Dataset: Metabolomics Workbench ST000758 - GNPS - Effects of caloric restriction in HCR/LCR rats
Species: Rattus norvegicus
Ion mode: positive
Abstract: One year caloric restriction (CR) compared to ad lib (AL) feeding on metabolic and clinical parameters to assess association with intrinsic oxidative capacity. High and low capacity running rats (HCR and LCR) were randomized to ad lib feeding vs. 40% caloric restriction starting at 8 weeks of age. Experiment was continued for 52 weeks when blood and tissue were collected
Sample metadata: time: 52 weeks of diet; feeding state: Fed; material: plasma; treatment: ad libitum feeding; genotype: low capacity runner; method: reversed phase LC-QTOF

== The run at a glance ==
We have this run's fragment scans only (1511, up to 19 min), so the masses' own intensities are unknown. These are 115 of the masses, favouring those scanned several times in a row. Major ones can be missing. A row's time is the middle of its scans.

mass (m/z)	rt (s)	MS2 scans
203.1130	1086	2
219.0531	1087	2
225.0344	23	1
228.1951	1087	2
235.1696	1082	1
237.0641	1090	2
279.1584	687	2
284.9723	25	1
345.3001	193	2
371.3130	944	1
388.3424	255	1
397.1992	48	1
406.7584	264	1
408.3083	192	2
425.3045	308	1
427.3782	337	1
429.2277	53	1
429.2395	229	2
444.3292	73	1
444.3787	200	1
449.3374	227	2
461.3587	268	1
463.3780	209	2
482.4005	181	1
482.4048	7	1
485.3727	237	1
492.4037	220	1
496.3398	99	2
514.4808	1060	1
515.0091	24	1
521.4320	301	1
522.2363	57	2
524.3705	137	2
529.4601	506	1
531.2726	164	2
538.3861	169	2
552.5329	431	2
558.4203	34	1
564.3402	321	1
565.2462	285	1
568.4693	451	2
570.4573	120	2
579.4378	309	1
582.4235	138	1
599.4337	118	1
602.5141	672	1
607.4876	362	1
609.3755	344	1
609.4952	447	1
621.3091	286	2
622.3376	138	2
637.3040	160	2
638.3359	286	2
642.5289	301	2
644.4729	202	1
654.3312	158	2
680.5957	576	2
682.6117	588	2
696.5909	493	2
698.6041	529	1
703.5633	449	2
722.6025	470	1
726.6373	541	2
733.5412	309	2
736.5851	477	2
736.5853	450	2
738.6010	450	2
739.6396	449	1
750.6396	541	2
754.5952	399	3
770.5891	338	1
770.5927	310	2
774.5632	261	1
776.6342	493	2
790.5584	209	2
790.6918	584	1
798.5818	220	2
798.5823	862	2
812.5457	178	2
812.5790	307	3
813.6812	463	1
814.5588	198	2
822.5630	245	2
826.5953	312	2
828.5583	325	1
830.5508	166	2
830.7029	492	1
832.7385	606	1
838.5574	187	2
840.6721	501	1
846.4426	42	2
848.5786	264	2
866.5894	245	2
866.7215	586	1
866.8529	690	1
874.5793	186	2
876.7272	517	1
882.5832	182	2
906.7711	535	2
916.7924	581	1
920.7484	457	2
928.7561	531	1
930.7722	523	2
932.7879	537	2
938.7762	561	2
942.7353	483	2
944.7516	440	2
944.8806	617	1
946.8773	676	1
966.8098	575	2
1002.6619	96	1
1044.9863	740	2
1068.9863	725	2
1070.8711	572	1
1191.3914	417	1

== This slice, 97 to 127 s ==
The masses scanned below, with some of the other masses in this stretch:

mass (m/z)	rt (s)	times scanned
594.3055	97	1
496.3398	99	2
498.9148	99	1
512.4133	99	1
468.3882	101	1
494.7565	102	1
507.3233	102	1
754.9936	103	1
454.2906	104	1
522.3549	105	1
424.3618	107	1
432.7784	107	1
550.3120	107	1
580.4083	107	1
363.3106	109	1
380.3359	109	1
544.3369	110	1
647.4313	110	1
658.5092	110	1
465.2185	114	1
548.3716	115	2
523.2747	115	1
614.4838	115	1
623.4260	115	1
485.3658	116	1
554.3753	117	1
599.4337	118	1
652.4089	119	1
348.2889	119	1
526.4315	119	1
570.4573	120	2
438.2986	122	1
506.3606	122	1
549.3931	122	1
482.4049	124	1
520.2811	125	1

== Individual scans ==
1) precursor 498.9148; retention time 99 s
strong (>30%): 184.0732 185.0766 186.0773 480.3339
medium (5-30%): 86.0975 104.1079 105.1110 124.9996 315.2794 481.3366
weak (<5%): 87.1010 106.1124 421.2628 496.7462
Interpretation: Low-mass fragments fit 104.1079 C5H14NO+, 86.0975 C5H12N+. Often a marker: 104.1079 (choline); isomers are possible.

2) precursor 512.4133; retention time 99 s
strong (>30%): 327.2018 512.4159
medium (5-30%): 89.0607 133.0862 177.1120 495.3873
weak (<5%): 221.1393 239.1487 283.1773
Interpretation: Likely formula C26H54O8 ([M+NH4]+, ion C26H58NO8+). Confidence 0.97. Class: Organooxygen compounds.
Peaks:
- 512.4159 C26H58NO8+ precursor
- 495.3873 C26H55O8+ loss of NH3
- 327.2018 C14H31O8+
- 283.1773 C12H27O7+
- 177.1120 C8H17O4+
- 133.0862 C6H13O3+
- 89.0607 C4H9O2+
Candidates for C26H54O8 [M+NH4]+, with the chance of each:
- 18% Dodecylheptaglycol, CCCCCCCCCCCCOCCOCCOCCOCCOCCOCCOCCO
- 7% CCCCCCCCCCC(C)OCCOCCOCCOCCOCCOCCOCCO (in silico)
- 6% CCCCCCCC(CCCC)OCCOCCOCCOCCOCCOCCOCCO
- 69% not listed

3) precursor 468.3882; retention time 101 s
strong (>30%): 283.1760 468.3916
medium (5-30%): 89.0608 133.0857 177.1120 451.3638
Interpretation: Likely formula C24H50O7 ([M+NH4]+, ion C24H54NO7+). Confidence 0.98. Class: Organooxygen compounds.
Peaks:
- 468.3916 C24H54NO7+ precursor
- 451.3638 C24H51O7+ loss of NH3
- 283.1760 C12H27O7+
Candidates for C24H50O7 [M+NH4]+, with the chance of each:
- 45% Hexaethylene glycol monododecyl ether, CCCCCCCCCCCCOCCOCCOCCOCCOCCOCCO
- 4% CCCCCCCCCCC(C)OCCOCCOCCOCCOCCOCCO (in silico)
- 3% CCCCCCCC(CCCC)OCCOCCOCCOCCOCCOCCO
- 48% not listed

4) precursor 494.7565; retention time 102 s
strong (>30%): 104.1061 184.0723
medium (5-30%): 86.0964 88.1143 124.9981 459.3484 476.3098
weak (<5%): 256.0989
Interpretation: Low-mass fragments fit 104.1061 C5H14NO+, 86.0964 C5H12N+. Often a marker: 104.1061 (choline); isomers are possible.

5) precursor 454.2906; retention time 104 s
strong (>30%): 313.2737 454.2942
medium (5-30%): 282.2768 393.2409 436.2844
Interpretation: LPE 16:0, C21H44NO7P, [M+H]+; lysophosphatidylethanolamine by its class-specific fragments.
Peaks:
- 454.2942 C21H45NO7P+ precursor
- 436.2844 C21H43NO6P+ loss of H2O
- 393.2409 C19H38O6P+ loss of C2H7NO
- 313.2737 C19H37O3+

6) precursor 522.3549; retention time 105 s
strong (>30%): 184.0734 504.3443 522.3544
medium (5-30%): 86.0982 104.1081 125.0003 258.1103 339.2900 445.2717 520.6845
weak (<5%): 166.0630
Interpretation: Lipid: LPC 18:1 (C26H52NO7P, [M+H]+). The chain is known only by its carbons and double bonds.
Peaks:
- 522.3544 C26H53NO7P+ precursor
- 504.3443 C26H51NO6P+ loss of H2O
- 445.2717 C23H42O6P+
- 339.2900 C21H39O3+
- 258.1103 C8H21NO6P+
- 184.0734 C5H15NO4P+
- 166.0630 C5H13NO3P+
- 125.0003 C2H6O4P+
- 104.1081 C5H14NO+

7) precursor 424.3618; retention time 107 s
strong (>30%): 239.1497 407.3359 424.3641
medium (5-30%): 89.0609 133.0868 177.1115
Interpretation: [M+NH4]+ of C22H46O6; probably Laureth-5, CCCCCCCCCCCCOCCOCCOCCOCCOCCO or a near isomer. Confidence 0.78. Class: Organooxygen compounds.
Peaks:
- 424.3641 C22H50NO6+ precursor
- 407.3359 C22H47O6+ loss of NH3
- 239.1497 C10H23O6+

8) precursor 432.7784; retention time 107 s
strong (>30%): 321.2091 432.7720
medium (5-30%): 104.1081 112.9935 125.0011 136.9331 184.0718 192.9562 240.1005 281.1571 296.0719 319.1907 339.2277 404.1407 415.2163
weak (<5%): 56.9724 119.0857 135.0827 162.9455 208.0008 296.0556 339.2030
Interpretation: Low-mass fragments fit 119.0857 C9H11+, 104.1081 C5H14NO+. Often a marker: 104.1081 (choline); isomers are possible.

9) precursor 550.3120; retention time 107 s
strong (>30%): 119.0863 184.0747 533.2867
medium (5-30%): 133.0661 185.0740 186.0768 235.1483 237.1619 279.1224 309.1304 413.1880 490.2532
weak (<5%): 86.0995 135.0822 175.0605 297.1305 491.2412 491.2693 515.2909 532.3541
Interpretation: Losses from the precursor: NH3 to 533.2867. Low-mass fragments fit 119.0863 C9H11+.

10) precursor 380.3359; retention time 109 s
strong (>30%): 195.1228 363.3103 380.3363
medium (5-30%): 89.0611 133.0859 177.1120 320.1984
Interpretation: [M+NH4]+ of C20H42O5; probably 3,6,9,12-Tetraoxatetracosan-1-ol, CCCCCCCCCCCCOCCOCCOCCOCCO or a near isomer. Confidence 0.79.
Peaks:
- 380.3363 C20H46NO5+ precursor
- 363.3103 C20H43O5+ loss of NH3
- 195.1228 C8H19O5+

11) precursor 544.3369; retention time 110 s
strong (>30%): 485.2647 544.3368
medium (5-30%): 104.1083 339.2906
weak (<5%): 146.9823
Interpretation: Appears at about the same time as scan 6, and the two masses fit one molecule, C26H52NO7P, as [M+H]+ there and [M+Na]+ here. A weak lead: LPC 18:1, C26H52NO7P, [M+Na]+. This ion alone may not settle the call. Confidence 0.50.
Peaks:
- 544.3368 C26H52NNaO7P+ precursor
- 485.2647 C23H43NaO7P+ loss of C3H9N
- 339.2906 C21H39O3+
- 146.9823 C2H5NaO4P+
- 104.1083 C5H14NO+

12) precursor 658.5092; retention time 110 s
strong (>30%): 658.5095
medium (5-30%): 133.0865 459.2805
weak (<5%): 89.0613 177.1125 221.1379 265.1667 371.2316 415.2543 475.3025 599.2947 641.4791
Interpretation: Likely formula C33H68O11 ([M+NH4]+, ion C33H72NO11+). Confidence 0.70.
Peaks:
- 658.5095 C33H72NO11+ precursor
- 459.2805 C20H43O11+
- 415.2543 C18H39O10+
- 221.1379 C10H21O5+
- 177.1125 C8H17O4+
- 133.0865 C6H13O3+
Candidates for C33H68O11 [M+NH4]+, with the chance of each:
- 28% CCCCCCCCCCCC(C)OCCOCCOCCOCCOCCOCCOCCOCCOCCOCCO
- 10% C13-Alcohol-10-ethoxylate, CCCCCCCCCCCCCOCCOCCOCCOCCOCCOCCOCCOCCOCCOCCO
- 62% not listed

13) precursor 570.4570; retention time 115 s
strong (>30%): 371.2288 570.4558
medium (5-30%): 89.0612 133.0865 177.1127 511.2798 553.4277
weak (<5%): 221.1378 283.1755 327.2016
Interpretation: Likely formula C29H60O9 ([M+NH4]+, ion C29H64NO9+). Confidence 0.96. Class: Organooxygen compounds.
Peaks:
- 570.4558 C29H64NO9+ precursor
- 371.2288 C16H35O9+
- 327.2016 C14H31O8+
- 221.1378 C10H21O5+
- 177.1127 C8H17O4+
- 133.0865 C6H13O3+
Candidates for C29H60O9 [M+NH4]+, with the chance of each:
- 23% CCCCCCCCCCCC(C)OCCOCCOCCOCCOCCOCCOCCOCCO
- 6% CCCCCCCCCCCCCOCCOCCOCCOCCOCCOCCOCCOCCO
- 3% CCCCCCC(CCCCCC)OCCOCCOCCOCCOCCOCCOCCOCCO (in silico)
- 68% not listed

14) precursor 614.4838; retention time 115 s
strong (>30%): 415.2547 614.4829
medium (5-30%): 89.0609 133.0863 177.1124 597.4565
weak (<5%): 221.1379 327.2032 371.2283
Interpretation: Likely formula C31H64O10 ([M+NH4]+, ion C31H68NO10+). Confidence 0.85.
Peaks:
- 614.4829 C31H68NO10+ precursor
- 597.4565 C31H65O10+ loss of NH3
- 415.2547 C18H39O10+
- 371.2283 C16H35O9+
- 221.1379 C10H21O5+
- 177.1124 C8H17O4+
- 133.0863 C6H13O3+
- 89.0609 C4H9O2+
Candidates for C31H64O10 [M+NH4]+, with the chance of each:
- 5% CCCCCCCCCCCCCOCCOCCOCCOCCOCCOCCOCCOCCOCCO
- 5% CCCCCCCC(CCCCC)OCCOCCOCCOCCOCCOCCOCCOCCOCCO
- 3% CCCCCCCCCCCC(C)OCCOCCOCCOCCOCCOCCOCCOCCOCCO (in silico)
- 87% not listed

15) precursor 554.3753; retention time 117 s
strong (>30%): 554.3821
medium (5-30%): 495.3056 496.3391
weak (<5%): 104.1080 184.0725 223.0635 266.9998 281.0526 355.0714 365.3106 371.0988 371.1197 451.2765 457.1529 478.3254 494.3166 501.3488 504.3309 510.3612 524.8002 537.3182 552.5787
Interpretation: Losses from the precursor: C3H9N to 495.3056. Low-mass fragments fit 104.1080 C5H14NO+.

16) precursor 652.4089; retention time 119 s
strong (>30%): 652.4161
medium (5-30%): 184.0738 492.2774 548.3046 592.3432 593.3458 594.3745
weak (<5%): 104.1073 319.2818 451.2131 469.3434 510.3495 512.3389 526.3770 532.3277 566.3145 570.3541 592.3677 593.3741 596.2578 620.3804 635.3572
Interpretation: Low-mass fragments fit 104.1073 C5H14NO+. Formula candidates: C41H54N3O4+ 0.13.

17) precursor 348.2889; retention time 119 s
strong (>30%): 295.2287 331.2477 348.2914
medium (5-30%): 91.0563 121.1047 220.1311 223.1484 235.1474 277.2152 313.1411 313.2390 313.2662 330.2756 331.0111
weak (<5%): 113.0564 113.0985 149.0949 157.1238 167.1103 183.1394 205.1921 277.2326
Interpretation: Ion formula probably C22H38NO2+.

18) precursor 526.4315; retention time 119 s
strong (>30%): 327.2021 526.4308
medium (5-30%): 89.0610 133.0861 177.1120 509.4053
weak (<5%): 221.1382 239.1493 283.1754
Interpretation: Likely formula C27H56O8 ([M+NH4]+, ion C27H60NO8+). Confidence 0.92. Class: Organooxygen compounds.
Peaks:
- 526.4308 C27H60NO8+ precursor
- 509.4053 C27H57O8+ loss of NH3
- 327.2021 C14H31O8+
- 283.1754 C12H27O7+

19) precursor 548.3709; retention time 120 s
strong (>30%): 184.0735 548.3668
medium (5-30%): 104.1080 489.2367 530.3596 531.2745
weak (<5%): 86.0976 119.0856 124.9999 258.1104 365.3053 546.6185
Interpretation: [M+H]+ of LPC 20:2, C28H54NO7P (rule-based lipid annotation).
Peaks:
- 548.3668 C28H55NO7P+ precursor
- 530.3596 C28H53NO6P+ loss of H2O
- 184.0735 C5H15NO4P+
- 124.9999 C2H6O4P+
- 119.0856 C9H11+
- 104.1080 C5H14NO+
- 86.0976 C5H12N+

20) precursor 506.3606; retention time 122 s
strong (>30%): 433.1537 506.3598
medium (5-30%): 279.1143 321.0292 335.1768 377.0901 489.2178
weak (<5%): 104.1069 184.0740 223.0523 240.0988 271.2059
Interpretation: Ion formula probably C26H53NO6P+. Much of the strong signal is not assigned to this ion.

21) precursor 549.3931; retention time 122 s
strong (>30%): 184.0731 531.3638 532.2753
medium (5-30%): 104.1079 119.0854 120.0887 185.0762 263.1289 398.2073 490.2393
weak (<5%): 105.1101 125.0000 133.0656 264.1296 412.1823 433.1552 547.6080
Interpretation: Low-mass fragments fit 119.0854 C9H11+, 104.1079 C5H14NO+. Often a marker: 104.1079 (choline); isomers are possible.

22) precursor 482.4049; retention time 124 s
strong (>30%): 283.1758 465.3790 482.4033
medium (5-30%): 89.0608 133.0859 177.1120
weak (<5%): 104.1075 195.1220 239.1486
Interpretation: Likely formula C25H52O7 ([M+NH4]+, ion C25H56NO7+). Confidence 0.94.
Peaks:
- 482.4033 C25H56NO7+ precursor
- 465.3790 C25H53O7+ loss of NH3
- 283.1758 C12H27O7+
- 239.1486 C10H23O6+
Candidates for C25H52O7 [M+NH4]+, with the chance of each:
- 22% CCCCCCCCCCCCCOCCOCCOCCOCCOCCOCCO
- 10% CCCCCCCCCCCC(C)OCCOCCOCCOCCOCCOCCO (in silico)
- 68% not listed

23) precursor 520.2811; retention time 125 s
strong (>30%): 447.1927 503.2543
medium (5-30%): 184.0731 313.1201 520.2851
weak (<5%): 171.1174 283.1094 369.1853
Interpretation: Losses from the precursor: NH3 to 503.2543. Formula candidates: C30H38N3O5+ 0.30; C25H43N3NaO5S+ 0.14.

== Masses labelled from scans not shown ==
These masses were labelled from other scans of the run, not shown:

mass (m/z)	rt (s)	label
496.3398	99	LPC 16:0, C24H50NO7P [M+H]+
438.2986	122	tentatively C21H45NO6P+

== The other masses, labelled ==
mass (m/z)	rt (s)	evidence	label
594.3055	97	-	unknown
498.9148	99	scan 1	unknown
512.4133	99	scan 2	probably C26H54O8 [M+NH4]+, in a PEG-type series, so probably a contaminant
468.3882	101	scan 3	probably C24H50O7 [M+NH4]+, in a PEG-type series, so probably a contaminant
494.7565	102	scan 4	unknown
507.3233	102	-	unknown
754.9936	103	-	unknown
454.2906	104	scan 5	LPE 16:0, C21H44NO7P [M+H]+
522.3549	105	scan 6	LPC 18:1, C26H52NO7P [M+H]+
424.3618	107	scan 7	likely Laureth-5 or an isomer, C22H46O6 [M+NH4]+, usually a lab contaminant
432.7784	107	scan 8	unknown
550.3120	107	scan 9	unknown
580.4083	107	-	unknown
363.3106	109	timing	probably [M+H]+ of the molecule that gives 380.3359 (likely 3,6,9,12-Tetraoxatetracosan-1-ol or an isomer), usually a lab contaminant
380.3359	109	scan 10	likely 3,6,9,12-Tetraoxatetracosan-1-ol or an isomer, C20H42O5 [M+NH4]+, usually a lab contaminant
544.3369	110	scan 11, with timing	probably [M+Na]+ of the molecule that gives 522.3549 (LPC 18:1)
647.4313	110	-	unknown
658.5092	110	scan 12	probably C33H68O11 [M+NH4]+, in a PEG-type series, so probably a contaminant
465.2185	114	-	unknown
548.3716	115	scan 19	LPC 20:2, C28H54NO7P [M+H]+
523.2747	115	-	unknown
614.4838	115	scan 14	probably C31H64O10 [M+NH4]+, in a PEG-type series, so probably a contaminant
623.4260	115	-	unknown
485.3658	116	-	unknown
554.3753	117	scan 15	unknown
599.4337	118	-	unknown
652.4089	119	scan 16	unknown
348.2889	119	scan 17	tentatively C22H38NO2+
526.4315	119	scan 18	probably C27H56O8 [M+NH4]+, in a PEG-type series, so probably a contaminant
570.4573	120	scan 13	probably C29H60O9 [M+NH4]+, in a PEG-type series, so probably a contaminant
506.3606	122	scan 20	tentatively C26H53NO6P+ (the spectrum may be mixed)
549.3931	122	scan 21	unknown
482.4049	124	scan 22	probably C25H52O7 [M+NH4]+, in a PEG-type series, so probably a contaminant
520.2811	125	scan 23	unknown

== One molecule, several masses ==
- At 105 s, 2 masses probably come from one molecule, LPC 18:1 (C26H52NO7P): 522.3549 [M+H]+ and 544.3369 [M+Na]+.
- At 109 s, 2 masses probably come from one molecule, likely 3,6,9,12-Tetraoxatetracosan-1-ol or an isomer (C20H42O5), usually a lab contaminant: 380.3359 [M+NH4]+ and 363.3106 [M+H]+.